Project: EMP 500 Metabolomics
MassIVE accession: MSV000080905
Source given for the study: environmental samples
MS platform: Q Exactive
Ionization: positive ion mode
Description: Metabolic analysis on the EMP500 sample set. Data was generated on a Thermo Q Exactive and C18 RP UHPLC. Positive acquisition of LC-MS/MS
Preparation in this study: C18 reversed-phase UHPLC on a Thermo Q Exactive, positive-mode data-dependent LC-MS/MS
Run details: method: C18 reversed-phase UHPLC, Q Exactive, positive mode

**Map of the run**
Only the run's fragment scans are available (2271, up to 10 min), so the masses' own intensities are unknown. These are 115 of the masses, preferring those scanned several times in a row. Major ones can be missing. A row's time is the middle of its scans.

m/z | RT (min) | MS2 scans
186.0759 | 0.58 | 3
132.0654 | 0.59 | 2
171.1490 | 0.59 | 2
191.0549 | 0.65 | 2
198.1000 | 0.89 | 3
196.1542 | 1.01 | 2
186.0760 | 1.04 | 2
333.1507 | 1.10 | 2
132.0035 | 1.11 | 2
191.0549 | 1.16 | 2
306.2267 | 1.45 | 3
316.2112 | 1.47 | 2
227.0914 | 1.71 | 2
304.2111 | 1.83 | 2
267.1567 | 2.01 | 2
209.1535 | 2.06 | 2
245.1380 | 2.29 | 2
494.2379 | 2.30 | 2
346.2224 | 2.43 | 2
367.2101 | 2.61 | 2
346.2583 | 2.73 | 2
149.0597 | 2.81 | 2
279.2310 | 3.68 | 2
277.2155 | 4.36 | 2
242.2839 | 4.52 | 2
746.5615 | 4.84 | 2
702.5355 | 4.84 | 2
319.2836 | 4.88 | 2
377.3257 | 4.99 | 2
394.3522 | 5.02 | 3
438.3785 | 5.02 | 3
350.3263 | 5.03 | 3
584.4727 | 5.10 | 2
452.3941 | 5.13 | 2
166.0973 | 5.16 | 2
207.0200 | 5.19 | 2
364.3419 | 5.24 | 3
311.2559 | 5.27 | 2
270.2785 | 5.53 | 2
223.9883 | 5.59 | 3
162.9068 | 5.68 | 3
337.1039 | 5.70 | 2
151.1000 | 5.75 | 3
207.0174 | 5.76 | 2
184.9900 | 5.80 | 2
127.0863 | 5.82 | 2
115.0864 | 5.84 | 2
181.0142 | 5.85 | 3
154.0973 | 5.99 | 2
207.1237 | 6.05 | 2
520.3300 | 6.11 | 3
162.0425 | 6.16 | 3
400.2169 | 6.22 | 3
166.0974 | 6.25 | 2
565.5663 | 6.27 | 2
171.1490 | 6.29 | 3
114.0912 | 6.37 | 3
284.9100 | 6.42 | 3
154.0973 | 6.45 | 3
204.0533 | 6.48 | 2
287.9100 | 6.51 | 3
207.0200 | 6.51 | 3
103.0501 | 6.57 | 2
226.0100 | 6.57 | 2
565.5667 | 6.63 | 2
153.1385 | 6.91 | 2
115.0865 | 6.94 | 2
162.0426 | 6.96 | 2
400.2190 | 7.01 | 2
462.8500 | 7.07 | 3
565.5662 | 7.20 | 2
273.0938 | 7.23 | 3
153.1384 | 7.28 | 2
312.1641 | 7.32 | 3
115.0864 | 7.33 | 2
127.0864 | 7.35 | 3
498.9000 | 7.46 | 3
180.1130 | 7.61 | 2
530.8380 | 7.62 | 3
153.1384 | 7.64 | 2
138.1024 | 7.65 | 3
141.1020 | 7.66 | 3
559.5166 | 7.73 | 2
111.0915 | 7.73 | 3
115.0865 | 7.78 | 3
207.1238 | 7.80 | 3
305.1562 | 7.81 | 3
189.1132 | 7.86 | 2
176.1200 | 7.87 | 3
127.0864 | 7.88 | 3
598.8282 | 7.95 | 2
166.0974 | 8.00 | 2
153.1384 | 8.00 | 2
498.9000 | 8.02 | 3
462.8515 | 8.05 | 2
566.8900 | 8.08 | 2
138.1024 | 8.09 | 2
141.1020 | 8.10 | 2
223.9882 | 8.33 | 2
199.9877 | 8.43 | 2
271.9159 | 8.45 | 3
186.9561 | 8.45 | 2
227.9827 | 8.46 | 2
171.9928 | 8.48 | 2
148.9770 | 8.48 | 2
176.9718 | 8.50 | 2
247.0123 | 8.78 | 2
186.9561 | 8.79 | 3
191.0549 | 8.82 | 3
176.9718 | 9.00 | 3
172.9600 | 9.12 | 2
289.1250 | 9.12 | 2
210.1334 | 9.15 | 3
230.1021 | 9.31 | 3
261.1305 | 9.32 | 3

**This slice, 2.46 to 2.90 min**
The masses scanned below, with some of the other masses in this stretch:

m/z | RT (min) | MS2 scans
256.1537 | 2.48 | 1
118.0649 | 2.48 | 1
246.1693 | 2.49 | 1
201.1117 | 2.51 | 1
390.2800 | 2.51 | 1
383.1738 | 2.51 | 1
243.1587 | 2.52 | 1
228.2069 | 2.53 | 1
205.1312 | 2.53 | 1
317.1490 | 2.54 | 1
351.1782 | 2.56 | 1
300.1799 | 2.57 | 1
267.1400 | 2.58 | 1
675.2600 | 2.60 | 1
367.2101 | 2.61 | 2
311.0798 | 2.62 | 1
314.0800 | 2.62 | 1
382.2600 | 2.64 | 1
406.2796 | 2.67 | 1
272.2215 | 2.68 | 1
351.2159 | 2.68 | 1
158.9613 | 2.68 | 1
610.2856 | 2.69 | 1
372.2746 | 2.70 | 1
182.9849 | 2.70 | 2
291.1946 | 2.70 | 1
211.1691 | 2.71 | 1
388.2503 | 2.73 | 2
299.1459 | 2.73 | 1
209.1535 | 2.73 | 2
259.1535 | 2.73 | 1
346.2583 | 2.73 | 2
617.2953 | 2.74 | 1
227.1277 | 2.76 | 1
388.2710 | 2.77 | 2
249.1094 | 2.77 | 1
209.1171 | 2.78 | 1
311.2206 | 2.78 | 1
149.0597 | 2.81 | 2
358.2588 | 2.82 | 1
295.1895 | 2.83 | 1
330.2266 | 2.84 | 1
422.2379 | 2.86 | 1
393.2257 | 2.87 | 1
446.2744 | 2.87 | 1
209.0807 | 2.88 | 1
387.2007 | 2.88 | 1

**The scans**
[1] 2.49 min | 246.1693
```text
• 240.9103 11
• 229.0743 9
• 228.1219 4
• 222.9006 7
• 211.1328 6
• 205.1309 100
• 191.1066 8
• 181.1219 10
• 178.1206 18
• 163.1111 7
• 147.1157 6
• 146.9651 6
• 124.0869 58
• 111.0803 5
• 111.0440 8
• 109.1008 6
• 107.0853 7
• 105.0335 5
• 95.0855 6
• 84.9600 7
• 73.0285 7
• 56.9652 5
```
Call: Ion formula C12H24NO4+; adduct and structure open.
Peaks: m/z 73.0285 C3H5O2+; m/z 95.0855 C7H11+; m/z 105.0335 C7H5O+; m/z 107.0853 C8H11+; m/z 109.1008 C8H13+; m/z 111.0440 C6H7O2+; m/z 111.0803 C7H11O+; m/z 163.1111 C11H15O+; m/z 181.1219 C11H17O2+; m/z 211.1328 C12H19O3+

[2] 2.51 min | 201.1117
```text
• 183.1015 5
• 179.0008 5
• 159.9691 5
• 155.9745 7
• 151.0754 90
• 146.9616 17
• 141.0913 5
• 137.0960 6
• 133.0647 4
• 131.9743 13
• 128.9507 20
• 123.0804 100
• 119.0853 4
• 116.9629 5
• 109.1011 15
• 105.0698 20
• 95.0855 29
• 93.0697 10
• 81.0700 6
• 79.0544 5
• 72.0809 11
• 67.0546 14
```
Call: Ion formula C10H17O4+; adduct and structure open.
Peaks: m/z 67.0546 C5H7+; m/z 79.0544 C6H7+; m/z 81.0700 C6H9+; m/z 93.0697 C7H9+; m/z 95.0855 C7H11+; m/z 105.0698 C8H9+; m/z 109.1011 C8H13+; m/z 119.0853 C9H11+; m/z 123.0804 C8H11O+; m/z 133.0647 C9H9O+; m/z 137.0960 C9H13O+; m/z 141.0913 C8H13O2+; m/z 151.0754 C9H11O2+; m/z 183.1015 C10H15O3+

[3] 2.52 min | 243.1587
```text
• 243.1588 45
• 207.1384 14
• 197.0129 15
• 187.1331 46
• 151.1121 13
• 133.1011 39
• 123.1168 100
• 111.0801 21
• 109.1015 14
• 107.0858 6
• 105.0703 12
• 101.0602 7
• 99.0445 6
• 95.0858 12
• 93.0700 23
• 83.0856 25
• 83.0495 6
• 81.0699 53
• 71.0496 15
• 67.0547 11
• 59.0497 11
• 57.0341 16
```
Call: C13H23O4+; most likely C13H22O4 as [M+H]+. No structure assigned.
Peaks: m/z 57.0341 C3H5O+; m/z 59.0497 C3H7O+; m/z 67.0547 C5H7+; m/z 71.0496 C4H7O+; m/z 81.0699 C6H9+; m/z 83.0495 C5H7O+; m/z 83.0856 C6H11+; m/z 93.0700 C7H9+; m/z 95.0858 C7H11+; m/z 99.0445 C5H7O2+; m/z 101.0602 C5H9O2+; m/z 105.0703 C8H9+; m/z 107.0858 C8H11+; m/z 109.1015 C8H13+; m/z 111.0801 C7H11O+; m/z 123.1168 C9H15+; m/z 133.1011 C10H13+; m/z 151.1121 C10H15O+; m/z 187.1331 C10H19O3+; m/z 207.1384 C13H19O2+; m/z 243.1588 precursor

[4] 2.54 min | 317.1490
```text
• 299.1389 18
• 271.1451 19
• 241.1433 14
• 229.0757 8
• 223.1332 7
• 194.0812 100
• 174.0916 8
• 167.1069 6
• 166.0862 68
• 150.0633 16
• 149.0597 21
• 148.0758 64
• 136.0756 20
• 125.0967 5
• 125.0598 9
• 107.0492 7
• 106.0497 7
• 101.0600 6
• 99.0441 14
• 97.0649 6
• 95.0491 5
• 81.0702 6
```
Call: Ion formula C17H21N2O4+; adduct and structure open.
Peaks: m/z 81.0702 C6H9+; m/z 95.0491 C6H7O+; m/z 97.0649 C6H9O+; m/z 99.0441 C5H7O2+; m/z 101.0600 C5H9O2+; m/z 106.0497 C3H8NO3+; m/z 107.0492 C7H7O+; m/z 125.0598 C7H9O2+; m/z 125.0967 C8H13O+; m/z 136.0756 C8H10NO+; m/z 148.0758 C9H10NO+; m/z 149.0597 C9H9O2+; m/z 166.0862 C9H12NO2+; m/z 167.1069 C10H15O2+; m/z 174.0916 C11H12NO+; m/z 194.0812 C10H12NO3+; m/z 223.1332 C13H19O3+; m/z 229.0757 C16H9N2+; m/z 271.1451 C16H19N2O2+; m/z 299.1389 C17H19N2O3+

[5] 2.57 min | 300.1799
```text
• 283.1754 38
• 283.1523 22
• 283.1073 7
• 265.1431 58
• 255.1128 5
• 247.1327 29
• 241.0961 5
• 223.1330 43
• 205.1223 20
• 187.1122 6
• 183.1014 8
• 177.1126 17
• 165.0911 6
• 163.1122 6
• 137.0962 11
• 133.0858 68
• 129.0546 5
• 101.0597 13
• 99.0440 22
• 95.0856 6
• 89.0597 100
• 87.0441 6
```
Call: Best ion formula, uncertain: C15H26NO5+.
Peaks: m/z 87.0441 C4H7O2+; m/z 89.0597 C4H9O2+; m/z 95.0856 C7H11+; m/z 99.0440 C5H7O2+; m/z 101.0597 C5H9O2+; m/z 129.0546 C6H9O3+; m/z 133.0858 C6H13O3+; m/z 137.0962 C9H13O+; m/z 163.1122 C11H15O+; m/z 165.0911 C10H13O2+; m/z 177.1126 C8H17O4+; m/z 183.1014 C10H15O3+; m/z 187.1122 C13H15O+; m/z 205.1223 C13H17O2+; m/z 223.1330 C13H19O3+; m/z 247.1327 C15H19O3+; m/z 265.1431 C15H21O4+; m/z 283.1523 C15H23O5+

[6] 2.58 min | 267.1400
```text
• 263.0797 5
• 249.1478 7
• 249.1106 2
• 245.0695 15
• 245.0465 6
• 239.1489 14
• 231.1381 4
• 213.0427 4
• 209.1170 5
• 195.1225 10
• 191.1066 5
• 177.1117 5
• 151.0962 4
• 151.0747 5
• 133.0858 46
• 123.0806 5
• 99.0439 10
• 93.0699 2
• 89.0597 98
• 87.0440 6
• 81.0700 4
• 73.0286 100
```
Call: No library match. No formula scored well. Low-mass fragments fit 89.0597 C4H9O2+, 87.0440 C4H7O2+, 73.0286 C3H5O2+.

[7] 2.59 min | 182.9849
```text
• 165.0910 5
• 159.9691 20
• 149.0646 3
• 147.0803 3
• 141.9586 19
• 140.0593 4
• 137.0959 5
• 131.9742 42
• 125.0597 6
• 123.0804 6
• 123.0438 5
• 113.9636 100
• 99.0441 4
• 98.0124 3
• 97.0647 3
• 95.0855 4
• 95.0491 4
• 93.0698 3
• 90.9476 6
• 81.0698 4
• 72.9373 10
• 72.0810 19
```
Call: Probably not a sample metabolite as such: iron adduct ion, FeC5H7N2O2+. A better scan would help confirm this.

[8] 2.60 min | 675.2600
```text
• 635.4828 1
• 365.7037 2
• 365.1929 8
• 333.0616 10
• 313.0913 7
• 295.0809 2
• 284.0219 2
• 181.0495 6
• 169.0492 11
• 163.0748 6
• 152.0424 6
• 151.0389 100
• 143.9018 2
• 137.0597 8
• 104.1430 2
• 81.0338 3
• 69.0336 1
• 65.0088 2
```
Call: Tentatively COc1cc(CC(CO)C(CO)Cc2ccc(OC3OC(COC(=O)c4ccc(O)c(OC)c4)C(O)C(O)C3O)c(OC)c2)ccc1O or a related isomer (C34H42O14, [M+H]+). Likely class: Lignan glycosides.
Candidates for C34H42O14 [M+H]+, with the chance of each: COc1cc(CC(CO)C(CO)Cc2ccc(OC3OC(COC(=O)c4ccc(O)c(OC)c4)C(O)C(O)C3O)c(OC)c2)ccc1O (0.41); something else (0.59)
Peaks: m/z 137.0597 C8H9O2+; m/z 151.0389 C8H7O3+; m/z 163.0748 C10H11O2+; m/z 169.0492 C8H9O4+; m/z 181.0495 C9H9O4+; m/z 313.0913 C14H17O8+; m/z 333.0616 C16H13O8+

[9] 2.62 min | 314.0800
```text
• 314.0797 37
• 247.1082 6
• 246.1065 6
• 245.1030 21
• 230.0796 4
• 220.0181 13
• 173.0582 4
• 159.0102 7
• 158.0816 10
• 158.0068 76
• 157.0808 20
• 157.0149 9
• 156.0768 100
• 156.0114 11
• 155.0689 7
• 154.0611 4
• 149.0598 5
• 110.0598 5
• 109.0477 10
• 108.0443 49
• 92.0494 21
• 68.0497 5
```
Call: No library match. No formula scored well. Low-mass fragments fit 158.0816 C7H12NO3+, 92.0494 C6H6N+.

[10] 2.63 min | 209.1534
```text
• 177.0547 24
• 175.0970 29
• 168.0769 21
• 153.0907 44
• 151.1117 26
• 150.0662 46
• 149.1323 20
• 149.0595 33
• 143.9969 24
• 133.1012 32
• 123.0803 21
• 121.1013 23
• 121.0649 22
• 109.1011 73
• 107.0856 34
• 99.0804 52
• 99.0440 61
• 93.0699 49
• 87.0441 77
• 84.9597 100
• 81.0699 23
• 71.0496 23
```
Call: C13H21O2+; most likely C13H20O2 as [M+H]+. No structure assigned.
Candidates for C13H20O2 [M+H]+, with the chance of each: CC(=O)C=CC12OC1(C)CCCC2(C)C (0.05); CC(=O)C=CC1C(C)=CC(O)CC1(C)C (0.05); something else (0.90)
Peaks: m/z 71.0496 C4H7O+; m/z 81.0699 C6H9+; m/z 87.0441 C4H7O2+; m/z 93.0699 C7H9+; m/z 99.0440 C5H7O2+; m/z 99.0804 C6H11O+; m/z 107.0856 C8H11+; m/z 109.1011 C8H13+; m/z 121.0649 C8H9O+; m/z 121.1013 C9H13+; m/z 123.0803 C8H11O+; m/z 133.1012 C10H13+; m/z 149.1323 C11H17+; m/z 151.1117 C10H15O+; m/z 153.0907 C9H13O2+

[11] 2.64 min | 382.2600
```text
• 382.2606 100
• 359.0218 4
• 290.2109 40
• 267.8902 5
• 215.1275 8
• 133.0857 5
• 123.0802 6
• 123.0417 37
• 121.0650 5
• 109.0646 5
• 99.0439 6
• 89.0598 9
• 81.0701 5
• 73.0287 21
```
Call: Best ion formula, uncertain: C21H36NO5+. A better scan would help confirm this.
Peaks: m/z 73.0287 C3H5O2+; m/z 81.0701 C6H9+; m/z 99.0439 C5H7O2+; m/z 109.0646 C7H9O+; m/z 121.0650 C8H9O+; m/z 123.0802 C8H11O+; m/z 215.1275 C11H19O4+; m/z 290.2109 C18H28NO2+; m/z 382.2606 precursor

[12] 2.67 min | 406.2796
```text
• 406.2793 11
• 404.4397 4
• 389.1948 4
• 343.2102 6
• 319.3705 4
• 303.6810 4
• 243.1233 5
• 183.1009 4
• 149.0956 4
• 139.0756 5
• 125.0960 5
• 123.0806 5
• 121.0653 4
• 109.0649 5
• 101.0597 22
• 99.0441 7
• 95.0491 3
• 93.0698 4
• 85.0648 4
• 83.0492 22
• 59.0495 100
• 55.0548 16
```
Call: C20H40NO7+; most likely C20H36O7 as [M+NH4]+. No structure assigned.
Peaks: m/z 55.0548 C4H7+; m/z 59.0495 C3H7O+; m/z 83.0492 C5H7O+; m/z 99.0441 C5H7O2+; m/z 101.0597 C5H9O2+; m/z 109.0649 C7H9O+; m/z 123.0806 C8H11O+; m/z 125.0960 C8H13O+; m/z 139.0756 C8H11O2+; m/z 183.1009 C10H15O3+; m/z 343.2102 C18H31O6+; m/z 406.2793 precursor

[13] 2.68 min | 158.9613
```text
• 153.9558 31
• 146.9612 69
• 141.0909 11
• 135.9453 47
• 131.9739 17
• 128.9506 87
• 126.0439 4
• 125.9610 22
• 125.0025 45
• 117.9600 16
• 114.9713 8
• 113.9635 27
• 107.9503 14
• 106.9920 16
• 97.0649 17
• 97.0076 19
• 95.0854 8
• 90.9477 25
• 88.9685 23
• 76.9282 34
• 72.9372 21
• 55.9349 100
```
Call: Likely inorganic or metal-containing ion.

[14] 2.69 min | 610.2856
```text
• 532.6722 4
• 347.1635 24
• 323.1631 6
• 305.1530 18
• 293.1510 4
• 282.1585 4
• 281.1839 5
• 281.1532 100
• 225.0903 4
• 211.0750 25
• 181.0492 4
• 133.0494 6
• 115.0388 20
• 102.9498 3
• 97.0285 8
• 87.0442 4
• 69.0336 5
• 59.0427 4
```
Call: Tentatively Aceroside III, OCC1(O)COC(OCC2OC(OC3CCCCc4ccc(O)c(c4)Oc4ccc(cc4)CC3)C(O)C(O)C2O)C1O or a related isomer (C30H40O12, [M+NH4]+).
Candidates for C30H40O12 [M+NH4]+, with the chance of each: Aceroside III, OCC1(O)COC(OCC2OC(OC3CCCCc4ccc(O)c(c4)Oc4ccc(cc4)CC3)C(O)C(O)C2O)C1O (0.34); OCC1(O)COC(OCC2OC(OC3CCCCc4ccc(O)c(c4)Oc4cccc(c4)CC3)C(O)C(O)C2O)C1O (0.13); something else (0.53)
Peaks: m/z 69.0336 C4H5O+; m/z 87.0442 C4H7O2+; m/z 97.0285 C5H5O2+; m/z 115.0388 C5H7O3+; m/z 133.0494 C5H9O4+; m/z 181.0492 C9H9O4+; m/z 211.0750 C14H11O2+; m/z 225.0903 C15H13O2+; m/z 281.1532 C19H21O2+; m/z 305.1530 C21H21O2+; m/z 323.1631 C21H23O3+

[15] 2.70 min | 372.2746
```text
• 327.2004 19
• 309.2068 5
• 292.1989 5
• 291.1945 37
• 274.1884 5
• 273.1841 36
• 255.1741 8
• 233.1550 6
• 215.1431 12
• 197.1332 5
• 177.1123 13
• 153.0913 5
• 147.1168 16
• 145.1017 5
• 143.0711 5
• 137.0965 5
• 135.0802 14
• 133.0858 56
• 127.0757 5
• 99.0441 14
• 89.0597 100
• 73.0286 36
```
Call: Best ion formula, uncertain: C20H38NO5+.
Peaks: m/z 73.0286 C3H5O2+; m/z 99.0441 C5H7O2+; m/z 127.0757 C7H11O2+; m/z 135.0802 C9H11O+; m/z 137.0965 C9H13O+; m/z 143.0711 C7H11O3+; m/z 145.1017 C11H13+; m/z 147.1168 C11H15+; m/z 153.0913 C9H13O2+; m/z 197.1332 C15H17+; m/z 255.1741 C18H23O+; m/z 273.1841 C18H25O2+; m/z 291.1945 C18H27O3+; m/z 309.2068 C18H29O4+

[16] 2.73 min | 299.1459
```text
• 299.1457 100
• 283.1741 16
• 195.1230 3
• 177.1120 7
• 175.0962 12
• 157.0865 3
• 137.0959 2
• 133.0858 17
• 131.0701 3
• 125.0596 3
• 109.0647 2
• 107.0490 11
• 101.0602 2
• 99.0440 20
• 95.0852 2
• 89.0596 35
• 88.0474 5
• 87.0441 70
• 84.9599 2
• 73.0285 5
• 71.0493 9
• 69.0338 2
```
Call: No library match. No formula scored well. Low-mass fragments fit 89.0596 C4H9O2+, 87.0441 C4H7O2+, 73.0285 C3H5O2+, 71.0493 C4H7O+.

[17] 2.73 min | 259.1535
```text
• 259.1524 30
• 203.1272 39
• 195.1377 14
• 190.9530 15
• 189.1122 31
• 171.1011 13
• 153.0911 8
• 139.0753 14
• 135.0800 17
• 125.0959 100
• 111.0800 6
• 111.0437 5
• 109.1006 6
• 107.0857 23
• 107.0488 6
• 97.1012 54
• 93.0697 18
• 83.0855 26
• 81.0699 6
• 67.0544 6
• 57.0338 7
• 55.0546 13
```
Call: C13H23O5+; most likely C13H22O5 as [M+H]+. No structure assigned.
Candidates for C13H22O5 [M+H]+, with the chance of each: COC(=O)CCCCCCCC(=O)OCC1CO1 (in silico) (0.05); 9-[(3-methyloxiran-2-yl)methoxy]-9-oxononanoic acid, CC1OC1COC(=O)CCCCCCCC(=O)O (0.04); 10-(oxiran-2-ylmethoxy)-10-oxodecanoic acid, O=C(O)CCCCCCCCC(=O)OCC1CO1 (0.03); something else (0.88)
Peaks: m/z 55.0546 C4H7+; m/z 57.0338 C3H5O+; m/z 67.0544 C5H7+; m/z 81.0699 C6H9+; m/z 83.0855 C6H11+; m/z 93.0697 C7H9+; m/z 97.1012 C7H13+; m/z 107.0488 C7H7O+; m/z 107.0857 C8H11+; m/z 109.1006 C8H13+; m/z 111.0437 C6H7O2+; m/z 111.0800 C7H11O+; m/z 125.0959 C8H13O+; m/z 135.0800 C9H11O+; m/z 139.0753 C8H11O2+; m/z 153.0911 C9H13O2+; m/z 171.1011 C9H15O3+; m/z 189.1122 C9H17O4+; m/z 195.1377 C12H19O2+; m/z 203.1272 C10H19O4+; m/z 259.1524 precursor

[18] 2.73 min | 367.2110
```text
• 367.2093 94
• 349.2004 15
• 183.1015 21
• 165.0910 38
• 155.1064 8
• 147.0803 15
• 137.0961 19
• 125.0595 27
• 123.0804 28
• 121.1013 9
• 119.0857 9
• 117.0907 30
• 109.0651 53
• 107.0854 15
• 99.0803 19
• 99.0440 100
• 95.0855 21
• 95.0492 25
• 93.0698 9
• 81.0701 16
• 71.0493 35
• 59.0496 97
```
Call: Ion formula C20H31O6+; adduct and structure open. A better scan would help confirm this.
Peaks: m/z 59.0496 C3H7O+; m/z 71.0493 C4H7O+; m/z 81.0701 C6H9+; m/z 93.0698 C7H9+; m/z 95.0492 C6H7O+; m/z 95.0855 C7H11+; m/z 99.0440 C5H7O2+; m/z 99.0803 C6H11O+; m/z 107.0854 C8H11+; m/z 109.0651 C7H9O+; m/z 117.0907 C6H13O2+; m/z 119.0857 C9H11+; m/z 121.1013 C9H13+; m/z 123.0804 C8H11O+; m/z 125.0595 C7H9O2+; m/z 137.0961 C9H13O+; m/z 147.0803 C10H11O+; m/z 155.1064 C9H15O2+; m/z 165.0910 C10H13O2+; m/z 183.1015 C10H15O3+; m/z 349.2004 C20H29O5+; m/z 367.2093 precursor

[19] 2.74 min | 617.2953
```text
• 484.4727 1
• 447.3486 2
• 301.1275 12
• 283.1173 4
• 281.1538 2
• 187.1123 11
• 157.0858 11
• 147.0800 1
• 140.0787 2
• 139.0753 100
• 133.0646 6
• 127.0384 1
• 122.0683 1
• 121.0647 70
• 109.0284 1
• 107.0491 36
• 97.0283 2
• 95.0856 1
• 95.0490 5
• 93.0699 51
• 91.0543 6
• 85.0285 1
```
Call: Best ion formula, uncertain: C33H45O11+.
Peaks: m/z 91.0543 C7H7+; m/z 93.0699 C7H9+; m/z 95.0490 C6H7O+; m/z 107.0491 C7H7O+; m/z 121.0647 C8H9O+; m/z 133.0646 C9H9O+; m/z 139.0753 C8H11O2+; m/z 157.0858 C8H13O3+; m/z 187.1123 C13H15O+; m/z 283.1173 C14H19O6+; m/z 301.1275 C14H21O7+

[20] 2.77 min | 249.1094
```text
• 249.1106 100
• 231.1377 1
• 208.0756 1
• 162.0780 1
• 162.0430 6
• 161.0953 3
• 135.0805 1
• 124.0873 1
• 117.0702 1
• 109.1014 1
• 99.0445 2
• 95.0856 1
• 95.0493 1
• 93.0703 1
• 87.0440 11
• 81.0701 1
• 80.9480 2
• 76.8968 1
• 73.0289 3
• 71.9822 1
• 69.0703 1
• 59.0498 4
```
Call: Best ion formula, uncertain: C12H18NaO4+. A better scan would help confirm this.
Candidates for C12H18O4 [M+Na]+, with the chance of each: 1,3-Butyleneglycol dimethacrylate, C=C(C)C(=O)OCCC(C)OC(=O)C(=C)C (0.18); Dibutyl squarate, CCCCOc1c(OCCCC)c(=O)c1=O (0.07); something else (0.75)
Peaks: m/z 59.0498 C3H7O+; m/z 69.0703 C5H9+; m/z 73.0289 C3H5O2+; m/z 81.0701 C6H9+; m/z 87.0440 C4H7O2+; m/z 93.0703 C7H9+; m/z 95.0493 C6H7O+; m/z 95.0856 C7H11+; m/z 99.0445 C5H7O2+; m/z 109.1014 C8H13+; m/z 117.0702 C9H9+; m/z 135.0805 C9H11O+; m/z 161.0953 C11H13O+; m/z 249.1106 precursor

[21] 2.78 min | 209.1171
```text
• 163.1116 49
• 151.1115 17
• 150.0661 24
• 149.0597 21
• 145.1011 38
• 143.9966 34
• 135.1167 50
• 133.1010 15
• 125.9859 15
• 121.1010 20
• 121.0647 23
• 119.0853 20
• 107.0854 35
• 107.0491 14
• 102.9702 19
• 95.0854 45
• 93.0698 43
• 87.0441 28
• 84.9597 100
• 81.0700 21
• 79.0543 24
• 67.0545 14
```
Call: Ion formula C12H17O3+; adduct and structure open.
Peaks: m/z 67.0545 C5H7+; m/z 79.0543 C6H7+; m/z 81.0700 C6H9+; m/z 87.0441 C4H7O2+; m/z 93.0698 C7H9+; m/z 95.0854 C7H11+; m/z 107.0491 C7H7O+; m/z 107.0854 C8H11+; m/z 119.0853 C9H11+; m/z 121.0647 C8H9O+; m/z 121.1010 C9H13+; m/z 133.1010 C10H13+; m/z 135.1167 C10H15+; m/z 145.1011 C11H13+; m/z 149.0597 C9H9O2+; m/z 151.1115 C10H15O+; m/z 163.1116 C11H15O+

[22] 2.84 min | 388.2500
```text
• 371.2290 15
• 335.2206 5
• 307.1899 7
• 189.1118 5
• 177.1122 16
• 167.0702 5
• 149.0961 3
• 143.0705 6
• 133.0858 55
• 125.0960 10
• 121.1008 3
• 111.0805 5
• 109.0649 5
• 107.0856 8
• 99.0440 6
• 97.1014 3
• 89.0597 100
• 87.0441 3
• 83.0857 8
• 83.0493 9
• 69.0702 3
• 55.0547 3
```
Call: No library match. Tentative formulas, best first: C20H38NO4S+, score 0.35. Low-mass fragments fit 143.0705 C7H11O3+, 111.0805 C7H11O+, 107.0856 C8H11+, 89.0597 C4H9O2+, 83.0857 C6H11+, 83.0493 C5H7O+.

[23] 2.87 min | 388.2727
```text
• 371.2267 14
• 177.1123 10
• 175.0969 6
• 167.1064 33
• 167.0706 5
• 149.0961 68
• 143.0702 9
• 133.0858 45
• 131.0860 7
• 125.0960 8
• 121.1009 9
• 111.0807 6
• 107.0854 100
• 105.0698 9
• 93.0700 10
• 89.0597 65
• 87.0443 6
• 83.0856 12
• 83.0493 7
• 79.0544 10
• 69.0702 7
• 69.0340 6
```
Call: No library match. No formula scored well. Low-mass fragments fit 149.0961 C10H13O+, 131.0860 C10H11+, 121.1009 C9H13+, 111.0807 C7H11O+, 107.0854 C8H11+, 105.0698 C8H9+, 93.0700 C7H9+, 89.0597 C4H9O2+, 87.0443 C4H7O2+, 83.0856 C6H11+, 83.0493 C5H7O+, 79.0544 C6H7+, 69.0702 C5H9+, 69.0340 C4H5O+.

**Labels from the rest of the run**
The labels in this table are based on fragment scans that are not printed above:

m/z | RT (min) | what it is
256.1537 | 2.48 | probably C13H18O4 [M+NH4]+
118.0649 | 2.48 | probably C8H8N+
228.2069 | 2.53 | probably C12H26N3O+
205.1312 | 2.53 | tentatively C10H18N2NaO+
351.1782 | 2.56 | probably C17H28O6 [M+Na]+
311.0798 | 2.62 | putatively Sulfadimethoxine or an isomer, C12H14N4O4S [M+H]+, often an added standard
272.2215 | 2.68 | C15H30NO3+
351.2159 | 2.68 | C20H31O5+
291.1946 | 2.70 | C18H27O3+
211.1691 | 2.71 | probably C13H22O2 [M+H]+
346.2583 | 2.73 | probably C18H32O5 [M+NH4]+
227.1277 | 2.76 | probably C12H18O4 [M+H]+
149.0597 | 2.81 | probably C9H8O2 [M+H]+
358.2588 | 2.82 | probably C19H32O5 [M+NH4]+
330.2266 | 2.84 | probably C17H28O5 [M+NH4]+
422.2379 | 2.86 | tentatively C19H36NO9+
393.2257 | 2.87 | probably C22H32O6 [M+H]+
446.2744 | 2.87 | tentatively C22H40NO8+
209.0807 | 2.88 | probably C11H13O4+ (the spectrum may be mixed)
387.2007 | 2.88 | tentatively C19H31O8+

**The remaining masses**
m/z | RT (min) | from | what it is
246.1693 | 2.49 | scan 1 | C12H24NO4+
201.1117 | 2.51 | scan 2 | C10H17O4+
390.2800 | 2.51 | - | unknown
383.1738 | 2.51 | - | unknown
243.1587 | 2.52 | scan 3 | probably C13H22O4 [M+H]+
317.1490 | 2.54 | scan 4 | C17H21N2O4+
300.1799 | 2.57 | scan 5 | tentatively C15H26NO5+
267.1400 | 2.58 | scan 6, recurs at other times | unknown (perhaps background, or a peak's tail)
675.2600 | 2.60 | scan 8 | tentatively COc1cc(CC(CO)C(CO)Cc2ccc(OC3OC(COC(=O)c4ccc(O)c(OC)c4)C(O)C(O)C3O)c(OC)c2)ccc1O or an isomer, C34H42O14 [M+H]+
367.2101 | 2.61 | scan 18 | probably C20H31O6+
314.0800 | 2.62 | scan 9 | unknown
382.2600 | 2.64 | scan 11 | tentatively C21H36NO5+
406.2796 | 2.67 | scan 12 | probably C20H36O7 [M+NH4]+
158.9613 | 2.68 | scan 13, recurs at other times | probably an inorganic or metal-containing ion (perhaps background, or a peak's tail)
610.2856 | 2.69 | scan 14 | tentatively Aceroside III or an isomer, C30H40O12 [M+NH4]+
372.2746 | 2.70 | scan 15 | tentatively C20H38NO5+
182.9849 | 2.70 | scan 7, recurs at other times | probably an iron adduct ion (perhaps background, or a peak's tail)
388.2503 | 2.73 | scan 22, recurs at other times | unknown (perhaps background, or a peak's tail)
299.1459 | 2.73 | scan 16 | unknown
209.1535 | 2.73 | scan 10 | probably C13H20O2 [M+H]+
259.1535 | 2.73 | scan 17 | probably C13H22O5 [M+H]+
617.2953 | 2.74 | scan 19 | tentatively C33H45O11+
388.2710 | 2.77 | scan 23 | unknown
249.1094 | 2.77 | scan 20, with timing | probably [M+Na]+ of the molecule that gives 227.1277 (C12H18O4)
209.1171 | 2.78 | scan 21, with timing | probably [M+H-H2O]+ of the molecule that gives 227.1277 (C12H18O4)
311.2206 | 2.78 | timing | probably [M+H-H2O]+ of the molecule that gives 346.2583 (C18H32O5)
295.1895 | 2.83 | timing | probably [M+H-H2O]+ of the molecule that gives 330.2266 (C17H28O5)

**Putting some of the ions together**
- At 2.73 min, 2 masses probably come from one molecule, C18H32O5: 346.2583 [M+NH4]+ and 311.2206 [M+H-H2O]+.
- At 2.76 min, 3 masses probably come from one molecule, C12H18O4: 227.1277 [M+H]+, 249.1094 [M+Na]+ and 209.1171 [M+H-H2O]+.
- At 2.84 min, 2 masses probably come from one molecule, C17H28O5: 330.2266 [M+NH4]+ and 295.1895 [M+H-H2O]+.